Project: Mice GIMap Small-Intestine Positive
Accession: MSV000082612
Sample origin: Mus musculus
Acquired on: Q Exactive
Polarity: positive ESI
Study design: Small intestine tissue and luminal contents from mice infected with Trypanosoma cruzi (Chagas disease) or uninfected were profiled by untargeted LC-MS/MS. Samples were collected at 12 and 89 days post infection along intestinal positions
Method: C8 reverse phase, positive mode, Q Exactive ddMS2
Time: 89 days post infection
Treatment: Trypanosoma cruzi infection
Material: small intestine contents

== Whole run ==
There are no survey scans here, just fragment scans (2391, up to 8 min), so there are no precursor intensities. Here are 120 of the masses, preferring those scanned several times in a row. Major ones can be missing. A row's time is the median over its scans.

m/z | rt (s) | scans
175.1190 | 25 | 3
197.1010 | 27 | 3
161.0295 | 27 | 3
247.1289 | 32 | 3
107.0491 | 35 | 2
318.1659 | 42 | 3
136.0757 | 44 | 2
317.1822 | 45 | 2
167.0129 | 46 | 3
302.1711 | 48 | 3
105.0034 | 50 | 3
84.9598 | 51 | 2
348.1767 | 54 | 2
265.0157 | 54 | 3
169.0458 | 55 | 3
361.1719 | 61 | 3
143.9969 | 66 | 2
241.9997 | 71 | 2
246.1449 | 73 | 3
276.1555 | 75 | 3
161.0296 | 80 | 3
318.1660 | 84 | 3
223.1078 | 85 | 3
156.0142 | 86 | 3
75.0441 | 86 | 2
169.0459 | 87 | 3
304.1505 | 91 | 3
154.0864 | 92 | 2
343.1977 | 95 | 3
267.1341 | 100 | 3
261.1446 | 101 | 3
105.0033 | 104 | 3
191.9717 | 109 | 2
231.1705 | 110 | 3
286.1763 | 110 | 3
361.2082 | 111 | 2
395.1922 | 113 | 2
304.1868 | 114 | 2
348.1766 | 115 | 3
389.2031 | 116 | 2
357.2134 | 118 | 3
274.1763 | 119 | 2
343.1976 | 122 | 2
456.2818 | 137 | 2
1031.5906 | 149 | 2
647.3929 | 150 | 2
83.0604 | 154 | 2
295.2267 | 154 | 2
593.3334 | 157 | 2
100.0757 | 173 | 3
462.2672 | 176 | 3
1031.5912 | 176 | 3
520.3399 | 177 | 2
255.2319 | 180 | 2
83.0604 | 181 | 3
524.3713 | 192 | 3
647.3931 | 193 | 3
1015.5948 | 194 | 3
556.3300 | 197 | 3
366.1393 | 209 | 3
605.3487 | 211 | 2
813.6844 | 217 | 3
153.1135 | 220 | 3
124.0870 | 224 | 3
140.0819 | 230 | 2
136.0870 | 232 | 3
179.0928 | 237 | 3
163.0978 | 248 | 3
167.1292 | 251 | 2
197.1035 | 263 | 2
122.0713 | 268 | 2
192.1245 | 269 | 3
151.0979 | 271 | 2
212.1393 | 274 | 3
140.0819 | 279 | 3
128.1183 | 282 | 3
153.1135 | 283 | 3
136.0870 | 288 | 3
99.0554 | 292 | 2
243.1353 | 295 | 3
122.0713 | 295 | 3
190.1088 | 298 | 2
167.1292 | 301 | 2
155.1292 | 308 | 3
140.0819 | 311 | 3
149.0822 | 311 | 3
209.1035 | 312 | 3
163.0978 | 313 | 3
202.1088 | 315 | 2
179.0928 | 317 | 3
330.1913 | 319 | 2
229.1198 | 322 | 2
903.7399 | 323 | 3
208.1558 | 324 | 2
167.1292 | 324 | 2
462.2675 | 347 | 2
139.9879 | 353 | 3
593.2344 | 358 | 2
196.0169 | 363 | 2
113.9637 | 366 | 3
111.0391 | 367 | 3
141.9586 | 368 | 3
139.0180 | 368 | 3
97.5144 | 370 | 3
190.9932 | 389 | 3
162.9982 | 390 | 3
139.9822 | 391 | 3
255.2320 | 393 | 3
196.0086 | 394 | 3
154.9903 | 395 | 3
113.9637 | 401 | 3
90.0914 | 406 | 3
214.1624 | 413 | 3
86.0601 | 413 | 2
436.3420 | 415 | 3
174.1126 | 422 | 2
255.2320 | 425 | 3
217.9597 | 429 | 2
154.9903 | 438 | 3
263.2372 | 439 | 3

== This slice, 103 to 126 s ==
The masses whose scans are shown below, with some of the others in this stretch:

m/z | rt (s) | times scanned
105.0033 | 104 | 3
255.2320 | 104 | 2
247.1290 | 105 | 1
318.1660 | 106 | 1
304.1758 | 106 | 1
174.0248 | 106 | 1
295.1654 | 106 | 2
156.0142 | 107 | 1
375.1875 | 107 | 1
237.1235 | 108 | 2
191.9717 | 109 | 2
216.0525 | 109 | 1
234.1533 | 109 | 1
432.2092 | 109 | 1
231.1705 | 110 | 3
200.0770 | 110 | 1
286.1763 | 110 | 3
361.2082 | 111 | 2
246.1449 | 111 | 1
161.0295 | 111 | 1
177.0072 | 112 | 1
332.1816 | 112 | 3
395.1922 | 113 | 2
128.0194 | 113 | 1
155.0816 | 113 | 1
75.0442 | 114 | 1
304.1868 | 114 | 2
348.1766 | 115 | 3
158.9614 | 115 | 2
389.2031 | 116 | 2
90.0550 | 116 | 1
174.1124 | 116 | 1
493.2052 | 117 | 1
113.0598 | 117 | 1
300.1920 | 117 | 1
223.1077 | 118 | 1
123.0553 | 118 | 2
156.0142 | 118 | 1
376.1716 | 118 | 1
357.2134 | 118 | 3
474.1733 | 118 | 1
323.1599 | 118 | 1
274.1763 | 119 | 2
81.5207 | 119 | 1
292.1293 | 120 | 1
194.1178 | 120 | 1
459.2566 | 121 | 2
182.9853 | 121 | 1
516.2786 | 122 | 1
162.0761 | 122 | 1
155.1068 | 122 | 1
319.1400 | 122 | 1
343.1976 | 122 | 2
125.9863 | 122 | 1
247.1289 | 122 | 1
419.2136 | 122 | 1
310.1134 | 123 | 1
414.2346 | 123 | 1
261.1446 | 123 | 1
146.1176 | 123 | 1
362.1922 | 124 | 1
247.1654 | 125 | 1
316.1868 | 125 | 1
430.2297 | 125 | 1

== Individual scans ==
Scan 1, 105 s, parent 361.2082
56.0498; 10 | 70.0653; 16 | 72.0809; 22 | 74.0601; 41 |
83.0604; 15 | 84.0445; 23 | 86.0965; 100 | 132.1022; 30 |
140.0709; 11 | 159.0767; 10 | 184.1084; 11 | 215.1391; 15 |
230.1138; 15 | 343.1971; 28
Mass differences fit H2O to 343.1971. [M+H]+ of C15H28N4O6; a weak lead is Gln-Thr-Leu, CC(C)CC(NC(=O)C(NC(=O)C(N)CCC(N)=O)C(C)O)C(=O)O or something close to it. Confidence 0.51.
Structure candidates for C15H28N4O6 [M+H]+, most likely first: Gln-Thr-Leu, CC(C)CC(NC(=O)C(NC(=O)C(N)CCC(N)=O)C(C)O)C(=O)O, p=0.30; Gln-Thr-Ile, CCC(C)C(NC(=O)C(NC(=O)C(N)CCC(N)=O)C(C)O)C(=O)O, p=0.11; not listed, p=0.59

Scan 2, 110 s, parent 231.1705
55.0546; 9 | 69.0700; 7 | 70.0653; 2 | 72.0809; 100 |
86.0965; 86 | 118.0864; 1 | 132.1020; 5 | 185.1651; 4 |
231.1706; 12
[M+H]+, C11H22N2O3, CCC(C)C(NC(=O)C(N)C(C)C)C(=O)O, ValylIsoleucine [level 2] A positional isomer or stereoisomer could give the same spectrum.

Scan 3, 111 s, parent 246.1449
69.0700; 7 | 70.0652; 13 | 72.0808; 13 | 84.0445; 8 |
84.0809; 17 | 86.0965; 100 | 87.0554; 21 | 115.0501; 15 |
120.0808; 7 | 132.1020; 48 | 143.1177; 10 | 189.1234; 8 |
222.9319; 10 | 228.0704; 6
[M+H]+ of C10H19N3O4; a weak lead is Gly-Gly-Leu, CC(C)CC(NC(=O)CNC(=O)CN)C(=O)O or something close to it. Confidence 0.50. Likely class: Carboxylic acids and derivatives.
Structure candidates for C10H19N3O4 [M+H]+, most likely first: Gly-Gly-Leu, CC(C)CC(NC(=O)CNC(=O)CN)C(=O)O, p=0.39; Gly-Gly-Ile, CCC(C)C(NC(=O)CNC(=O)CN)C(=O)O, p=0.06; not listed, p=0.55

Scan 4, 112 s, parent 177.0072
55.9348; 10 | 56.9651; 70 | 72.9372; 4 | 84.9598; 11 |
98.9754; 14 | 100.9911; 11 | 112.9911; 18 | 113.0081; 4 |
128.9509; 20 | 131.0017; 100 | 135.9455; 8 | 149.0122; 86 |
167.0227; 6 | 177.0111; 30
Reads as inorganic or metal-containing ion. Confidence 0.80.

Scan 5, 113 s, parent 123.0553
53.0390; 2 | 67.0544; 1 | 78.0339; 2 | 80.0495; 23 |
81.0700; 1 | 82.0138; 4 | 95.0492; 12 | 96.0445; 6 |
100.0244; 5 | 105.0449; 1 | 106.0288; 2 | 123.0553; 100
Mass differences fit HCN to 96.0445, HNCO to 80.0495. [M+H]+ of C6H6N2O; a weak lead is Nicotinamide, NC(=O)c1cccnc1 or something close to it. Confidence 0.66. Likely class: Pyridines and derivatives.
Structure candidates for C6H6N2O [M+H]+, most likely first: Nicotinamide, NC(=O)c1cccnc1, p=0.41; not listed, p=0.59

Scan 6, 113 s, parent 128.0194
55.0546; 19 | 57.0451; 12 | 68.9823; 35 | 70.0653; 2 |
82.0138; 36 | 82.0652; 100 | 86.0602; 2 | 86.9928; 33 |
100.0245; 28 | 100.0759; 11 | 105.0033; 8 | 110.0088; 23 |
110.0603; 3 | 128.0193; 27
Mass differences fit H2O to 110.0088, CO to 100.0245, CH2O2 to 82.0138. Small ions: 57.0451 C2H5N2+.

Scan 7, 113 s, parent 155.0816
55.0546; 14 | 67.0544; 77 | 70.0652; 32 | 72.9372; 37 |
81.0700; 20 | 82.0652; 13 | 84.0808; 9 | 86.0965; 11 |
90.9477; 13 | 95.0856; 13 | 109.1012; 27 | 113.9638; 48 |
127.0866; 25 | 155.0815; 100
Mass differences fit CO to 127.0866. Ion formula probably C7H11N2O2+. Confidence 0.79.

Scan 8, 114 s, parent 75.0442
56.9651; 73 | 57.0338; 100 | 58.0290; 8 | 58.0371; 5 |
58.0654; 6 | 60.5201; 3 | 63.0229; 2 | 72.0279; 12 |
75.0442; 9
Mass differences fit H2O to 57.0338. Composition C3H7O2+; not identified further. This ion alone may not settle the call. Confidence 0.98.

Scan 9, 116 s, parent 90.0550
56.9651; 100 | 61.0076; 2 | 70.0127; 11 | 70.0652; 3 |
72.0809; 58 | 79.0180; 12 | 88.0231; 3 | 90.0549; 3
Composition C3H8NO2+; not identified further. Much of the strong signal is not assigned to this ion.

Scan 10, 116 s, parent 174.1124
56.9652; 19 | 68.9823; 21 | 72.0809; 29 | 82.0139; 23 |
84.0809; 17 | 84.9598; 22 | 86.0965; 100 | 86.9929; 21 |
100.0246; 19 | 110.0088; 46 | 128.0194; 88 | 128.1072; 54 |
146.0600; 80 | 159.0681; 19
Mass differences fit CH2O2 to 128.1072. Likely formula C8H15NO3 ([M+H]+, ion C8H16NO3+).

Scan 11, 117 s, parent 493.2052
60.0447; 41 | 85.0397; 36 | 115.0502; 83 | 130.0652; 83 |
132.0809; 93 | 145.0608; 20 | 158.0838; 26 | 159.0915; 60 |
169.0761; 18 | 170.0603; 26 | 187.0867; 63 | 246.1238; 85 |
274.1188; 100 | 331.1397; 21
Likely formula C21H28N6O8 ([M+H]+, ion C21H29N6O8+). Confidence 0.99.
Structure candidates for C21H28N6O8 [M+H]+, most likely first: NC(CO)C(=O)NC(Cc1c[nH]c2ccccc12)C(=O)NCC(=O)NC(CO)C(=O)NCC(=O)O (in silico), p=0.06; NC(CO)C(=O)NC(Cc1c[nH]c2ccccc12)C(=O)NCC(=O)NCC(=O)NC(CO)C(=O)O (in silico), p=0.04; not listed, p=0.90

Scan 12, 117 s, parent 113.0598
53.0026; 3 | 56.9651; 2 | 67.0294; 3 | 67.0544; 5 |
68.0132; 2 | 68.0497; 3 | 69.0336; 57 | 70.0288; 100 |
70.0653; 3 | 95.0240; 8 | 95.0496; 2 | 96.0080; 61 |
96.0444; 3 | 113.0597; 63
Ion formula probably C6H9O2+. May be an in-source fragment.

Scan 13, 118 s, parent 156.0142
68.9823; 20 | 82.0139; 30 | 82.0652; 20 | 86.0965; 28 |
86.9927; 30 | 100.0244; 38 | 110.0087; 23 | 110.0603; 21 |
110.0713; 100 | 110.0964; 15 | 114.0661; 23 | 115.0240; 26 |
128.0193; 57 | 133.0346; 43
Mass differences fit CO to 128.0193, CH2O2 to 110.0087, C2H2O3 to 82.0139.

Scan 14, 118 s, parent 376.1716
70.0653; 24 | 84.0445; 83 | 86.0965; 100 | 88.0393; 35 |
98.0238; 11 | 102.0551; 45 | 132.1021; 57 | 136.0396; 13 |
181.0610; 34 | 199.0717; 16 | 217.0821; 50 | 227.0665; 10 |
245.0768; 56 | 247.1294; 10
Mass differences fit C5H7NO3 to 247.1294. [M+H]+ of C15H25N3O8; a weak lead is Glu-Asp-Ile, CCC(C)C(NC(=O)C(CC(=O)O)NC(=O)C(N)CCC(=O)O)C(=O)O or something close to it. Confidence 0.52. Likely class: Polypeptides.
Structure candidates for C15H25N3O8 [M+H]+, most likely first: Glu-Asp-Ile, CCC(C)C(NC(=O)C(CC(=O)O)NC(=O)C(N)CCC(=O)O)C(=O)O, p=0.28; Glu-Asp-Leu, CC(C)CC(NC(=O)C(CC(=O)O)NC(=O)C(N)CCC(=O)O)C(=O)O, p=0.05; not listed, p=0.67

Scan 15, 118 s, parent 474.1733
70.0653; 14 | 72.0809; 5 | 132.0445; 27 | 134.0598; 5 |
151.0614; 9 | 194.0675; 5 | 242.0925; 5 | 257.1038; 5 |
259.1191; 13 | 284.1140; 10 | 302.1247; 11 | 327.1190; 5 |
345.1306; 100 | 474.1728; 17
Mass differences fit C5H7NO3 to 345.1306. [M+H]+ of C20H23N7O7; probably Folinic acid, Nc1nc(=O)c2c([nH]1)NCC(CNc1ccc(C(=O)NC(CCC(=O)O)C(=O)O)cc1)N2C=O or a near isomer. Confidence 0.71.
Structure candidates for C20H23N7O7 [M+H]+, most likely first: Folinic acid, Nc1nc(=O)c2c([nH]1)NCC(CNc1ccc(C(=O)NC(CCC(=O)O)C(=O)O)cc1)N2C=O, p=0.48; not listed, p=0.52

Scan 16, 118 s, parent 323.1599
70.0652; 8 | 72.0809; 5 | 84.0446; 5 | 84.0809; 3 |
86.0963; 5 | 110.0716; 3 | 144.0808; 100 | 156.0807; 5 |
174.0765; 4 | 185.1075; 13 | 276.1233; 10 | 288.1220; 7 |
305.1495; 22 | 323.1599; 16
Likely formula C16H22N2O5 ([M+H]+, ion C16H23N2O5+). Confidence 0.95.
Structure candidates for C16H22N2O5 [M+H]+, most likely first: OCC1OC(O)C(NCCc2c[nH]c3ccccc23)C(O)C1O (in silico), p=0.07; NCCc1cn(C2OC(CO)C(O)C(O)C2O)c2ccccc12, p=0.06; OCC1OC(NCCc2c[nH]c3ccccc23)C(O)C(O)C1O (in silico), p=0.03; not listed, p=0.84

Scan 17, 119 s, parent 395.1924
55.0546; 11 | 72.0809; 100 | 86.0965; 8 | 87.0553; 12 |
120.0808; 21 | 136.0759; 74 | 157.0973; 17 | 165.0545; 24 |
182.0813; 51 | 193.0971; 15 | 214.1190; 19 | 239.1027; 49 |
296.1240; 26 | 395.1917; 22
Likely formula C18H26N4O6 ([M+H]+, ion C18H27N4O6+). Confidence 0.99.
Structure candidates for C18H26N4O6 [M+H]+, most likely first: CC(C)C(N)C(=O)NCC(=O)NCC(=O)NC(Cc1ccc(O)cc1)C(=O)O (in silico), p=0.23; not listed, p=0.77

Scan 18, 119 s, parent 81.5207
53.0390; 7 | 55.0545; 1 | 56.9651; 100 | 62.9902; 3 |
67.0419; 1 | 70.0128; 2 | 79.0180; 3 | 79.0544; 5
No confident match or formula.

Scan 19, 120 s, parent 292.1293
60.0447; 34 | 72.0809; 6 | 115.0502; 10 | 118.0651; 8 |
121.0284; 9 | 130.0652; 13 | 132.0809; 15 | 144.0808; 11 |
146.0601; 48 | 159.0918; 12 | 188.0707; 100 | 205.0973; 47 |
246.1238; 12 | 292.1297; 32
Mass differences fit CH2O2 to 246.1238. [M+H]+ of C14H17N3O4; probably NC(CO)C(=O)NC(Cc1c[nH]c2ccccc12)C(=O)O or a near isomer. Confidence 0.73. Likely class: Carboxylic acids and derivatives.

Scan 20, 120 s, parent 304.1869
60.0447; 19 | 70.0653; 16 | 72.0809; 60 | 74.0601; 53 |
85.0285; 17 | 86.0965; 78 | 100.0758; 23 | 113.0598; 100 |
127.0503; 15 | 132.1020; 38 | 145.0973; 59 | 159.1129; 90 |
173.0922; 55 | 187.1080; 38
Likely formula C13H25N3O5 ([M+H]+, ion C13H26N3O5+). Confidence 0.98.
Structure candidates for C13H25N3O5 [M+H]+, most likely first: Thr-Ala-Ile, CCC(C)C(NC(=O)C(C)NC(=O)C(N)C(C)O)C(=O)O, p=0.30; Ser-Val-Val, CC(C)C(NC(=O)C(NC(=O)C(N)CO)C(C)C)C(=O)O, p=0.05; Thr-Ala-Leu, CC(C)CC(NC(=O)C(C)NC(=O)C(N)C(C)O)C(=O)O, p=0.03; not listed, p=0.62

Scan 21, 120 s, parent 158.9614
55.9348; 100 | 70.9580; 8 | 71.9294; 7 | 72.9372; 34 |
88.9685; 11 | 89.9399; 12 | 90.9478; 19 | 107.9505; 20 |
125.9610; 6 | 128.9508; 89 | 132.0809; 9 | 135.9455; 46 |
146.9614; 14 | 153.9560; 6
Reads as salt cluster ion. Confidence 0.97.

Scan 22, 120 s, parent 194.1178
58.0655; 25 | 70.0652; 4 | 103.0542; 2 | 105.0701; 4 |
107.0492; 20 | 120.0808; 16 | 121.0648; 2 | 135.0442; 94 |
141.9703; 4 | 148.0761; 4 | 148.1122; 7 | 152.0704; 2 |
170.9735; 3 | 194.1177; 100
Composition C11H16NO2+; not identified further. May be an in-source fragment. Confidence 1.00.

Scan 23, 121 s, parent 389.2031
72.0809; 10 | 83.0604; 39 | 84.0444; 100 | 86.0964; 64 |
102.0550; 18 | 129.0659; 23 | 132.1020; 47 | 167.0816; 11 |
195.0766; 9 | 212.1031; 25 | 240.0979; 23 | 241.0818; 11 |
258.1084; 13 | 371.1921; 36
Mass differences fit H2O to 371.1921. [M+H]+ of C16H28N4O7; a weak lead is Gln-Glu-Leu, CC(C)CC(NC(=O)C(CCC(=O)O)NC(=O)C(N)CCC(N)=O)C(=O)O or something close to it. Confidence 0.50. Likely class: Carboxylic acids and derivatives.
Structure candidates for C16H28N4O7 [M+H]+, most likely first: Gln-Glu-Leu, CC(C)CC(NC(=O)C(CCC(=O)O)NC(=O)C(N)CCC(N)=O)C(=O)O, p=0.34; Gln-Glu-Ile, CCC(C)C(NC(=O)C(CCC(=O)O)NC(=O)C(N)CCC(N)=O)C(=O)O, p=0.09; Glu-Gln-Leu, CC(C)CC(NC(=O)C(CCC(N)=O)NC(=O)C(N)CCC(=O)O)C(=O)O, p=0.08; not listed, p=0.49

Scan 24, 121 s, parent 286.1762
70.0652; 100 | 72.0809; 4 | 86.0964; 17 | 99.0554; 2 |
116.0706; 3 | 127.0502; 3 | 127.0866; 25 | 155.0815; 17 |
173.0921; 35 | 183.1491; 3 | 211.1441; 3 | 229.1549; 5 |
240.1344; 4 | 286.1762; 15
Elutes with scan 20, and together they fit one molecule, C13H25N3O5, as [M+H]+ there and [M+H-H2O]+ here. The ion is then C13H24N3O4+.

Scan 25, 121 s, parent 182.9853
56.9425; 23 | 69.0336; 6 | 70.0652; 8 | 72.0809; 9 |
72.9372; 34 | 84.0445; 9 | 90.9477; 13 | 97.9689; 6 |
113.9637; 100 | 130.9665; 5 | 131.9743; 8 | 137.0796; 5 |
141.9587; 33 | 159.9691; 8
Reads as inorganic or metal-containing ion. Confidence 0.80.

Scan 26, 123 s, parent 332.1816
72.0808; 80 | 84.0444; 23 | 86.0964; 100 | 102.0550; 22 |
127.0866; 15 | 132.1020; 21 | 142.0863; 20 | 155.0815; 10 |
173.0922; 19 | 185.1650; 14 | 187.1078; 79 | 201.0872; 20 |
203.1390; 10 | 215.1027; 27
Likely formula C14H25N3O6 ([M+H]+, ion C14H26N3O6+). Confidence 0.98.

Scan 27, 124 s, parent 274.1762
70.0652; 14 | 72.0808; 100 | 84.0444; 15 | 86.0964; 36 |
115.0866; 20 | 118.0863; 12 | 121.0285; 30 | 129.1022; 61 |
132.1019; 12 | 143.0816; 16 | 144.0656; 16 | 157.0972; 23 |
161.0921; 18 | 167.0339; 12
Likely formula C12H23N3O4 ([M+H]+, ion C12H24N3O4+). Confidence 0.98.
Structure candidates for C12H23N3O4 [M+H]+, most likely first: Ala-Ala-Ile, CCC(C)C(NC(=O)C(C)NC(=O)C(C)N)C(=O)O, p=0.12; Gly-Val-Val, CC(C)C(NC(=O)C(NC(=O)CN)C(C)C)C(=O)O, p=0.12; not listed, p=0.76

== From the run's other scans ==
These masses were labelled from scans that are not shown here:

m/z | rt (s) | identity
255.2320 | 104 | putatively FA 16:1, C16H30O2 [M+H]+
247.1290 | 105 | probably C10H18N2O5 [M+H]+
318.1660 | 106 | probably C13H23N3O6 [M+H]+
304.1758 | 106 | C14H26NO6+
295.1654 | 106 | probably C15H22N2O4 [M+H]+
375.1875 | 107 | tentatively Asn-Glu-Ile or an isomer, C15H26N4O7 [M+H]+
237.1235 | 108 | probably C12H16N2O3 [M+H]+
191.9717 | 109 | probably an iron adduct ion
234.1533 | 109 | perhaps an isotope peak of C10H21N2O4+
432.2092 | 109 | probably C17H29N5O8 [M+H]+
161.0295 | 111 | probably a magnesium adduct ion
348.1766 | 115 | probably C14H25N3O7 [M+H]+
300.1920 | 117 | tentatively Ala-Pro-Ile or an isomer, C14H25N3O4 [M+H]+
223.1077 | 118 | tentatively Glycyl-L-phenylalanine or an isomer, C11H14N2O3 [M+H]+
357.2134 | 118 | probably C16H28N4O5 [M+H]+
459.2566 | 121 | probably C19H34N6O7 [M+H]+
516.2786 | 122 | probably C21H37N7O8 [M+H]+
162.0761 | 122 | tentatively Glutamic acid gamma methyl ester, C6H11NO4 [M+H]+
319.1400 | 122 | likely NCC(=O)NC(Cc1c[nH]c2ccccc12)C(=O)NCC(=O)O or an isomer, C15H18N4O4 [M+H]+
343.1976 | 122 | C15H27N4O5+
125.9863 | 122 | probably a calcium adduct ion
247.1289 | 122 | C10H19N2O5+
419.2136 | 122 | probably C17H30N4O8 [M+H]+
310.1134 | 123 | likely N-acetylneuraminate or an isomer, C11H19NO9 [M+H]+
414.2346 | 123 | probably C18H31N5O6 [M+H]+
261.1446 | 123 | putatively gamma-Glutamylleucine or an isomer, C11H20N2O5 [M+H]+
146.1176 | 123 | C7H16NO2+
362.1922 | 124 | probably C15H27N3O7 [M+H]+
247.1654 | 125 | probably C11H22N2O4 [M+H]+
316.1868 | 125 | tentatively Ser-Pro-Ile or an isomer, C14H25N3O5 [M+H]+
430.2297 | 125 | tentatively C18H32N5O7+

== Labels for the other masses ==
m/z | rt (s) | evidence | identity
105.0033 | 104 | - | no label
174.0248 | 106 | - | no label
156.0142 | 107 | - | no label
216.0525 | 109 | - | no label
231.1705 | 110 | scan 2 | putatively ValylIsoleucine or an isomer, C11H22N2O3 [M+H]+
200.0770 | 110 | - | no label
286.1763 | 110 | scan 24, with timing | probably [M+H-H2O]+ of the molecule that gives 304.1868 (C13H25N3O5)
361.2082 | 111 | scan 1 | tentatively Gln-Thr-Leu or an isomer, C15H28N4O6 [M+H]+
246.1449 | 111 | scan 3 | tentatively Gly-Gly-Leu or an isomer, C10H19N3O4 [M+H]+
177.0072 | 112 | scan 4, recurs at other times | probably an inorganic or metal-containing ion (perhaps background, or a peak's tail)
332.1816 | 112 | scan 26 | probably C14H25N3O6 [M+H]+
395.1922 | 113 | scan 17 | probably C18H26N4O6 [M+H]+
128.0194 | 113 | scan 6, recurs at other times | no label (perhaps background, or a peak's tail)
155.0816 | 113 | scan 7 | tentatively C7H11N2O2+
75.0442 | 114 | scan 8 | probably C3H7O2+
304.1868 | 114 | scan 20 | probably C13H25N3O5 [M+H]+
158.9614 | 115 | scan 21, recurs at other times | probably a salt cluster ion (perhaps background, or a peak's tail)
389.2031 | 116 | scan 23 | tentatively Gln-Glu-Leu or an isomer, C16H28N4O7 [M+H]+
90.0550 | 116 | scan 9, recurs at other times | probably C3H8NO2+ (the spectrum may be mixed) (perhaps background, or a peak's tail)
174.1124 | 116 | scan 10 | probably C8H15NO3 [M+H]+
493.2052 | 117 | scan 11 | probably C21H28N6O8 [M+H]+
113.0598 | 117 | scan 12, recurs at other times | tentatively C6H9O2+ (perhaps background, or a peak's tail)
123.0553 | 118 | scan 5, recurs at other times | tentatively Nicotinamide or an isomer, C6H6N2O [M+H]+ (perhaps background, or a peak's tail)
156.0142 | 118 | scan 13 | no label
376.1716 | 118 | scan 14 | tentatively Glu-Asp-Ile or an isomer, C15H25N3O8 [M+H]+
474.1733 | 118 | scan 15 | likely Folinic acid or an isomer, C20H23N7O7 [M+H]+
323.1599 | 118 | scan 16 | probably C16H22N2O5 [M+H]+
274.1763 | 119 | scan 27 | probably C12H23N3O4 [M+H]+
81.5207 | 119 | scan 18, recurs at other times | no label (perhaps background, or a peak's tail)
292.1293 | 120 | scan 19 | likely NC(CO)C(=O)NC(Cc1c[nH]c2ccccc12)C(=O)O or an isomer, C14H17N3O4 [M+H]+
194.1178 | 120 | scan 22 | C11H16NO2+
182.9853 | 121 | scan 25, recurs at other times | probably an inorganic or metal-containing ion (perhaps background, or a peak's tail)
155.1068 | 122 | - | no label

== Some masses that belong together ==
- At 114 s, 2 masses probably come from one molecule, C13H25N3O5: 304.1868 [M+H]+ and 286.1763 [M+H-H2O]+.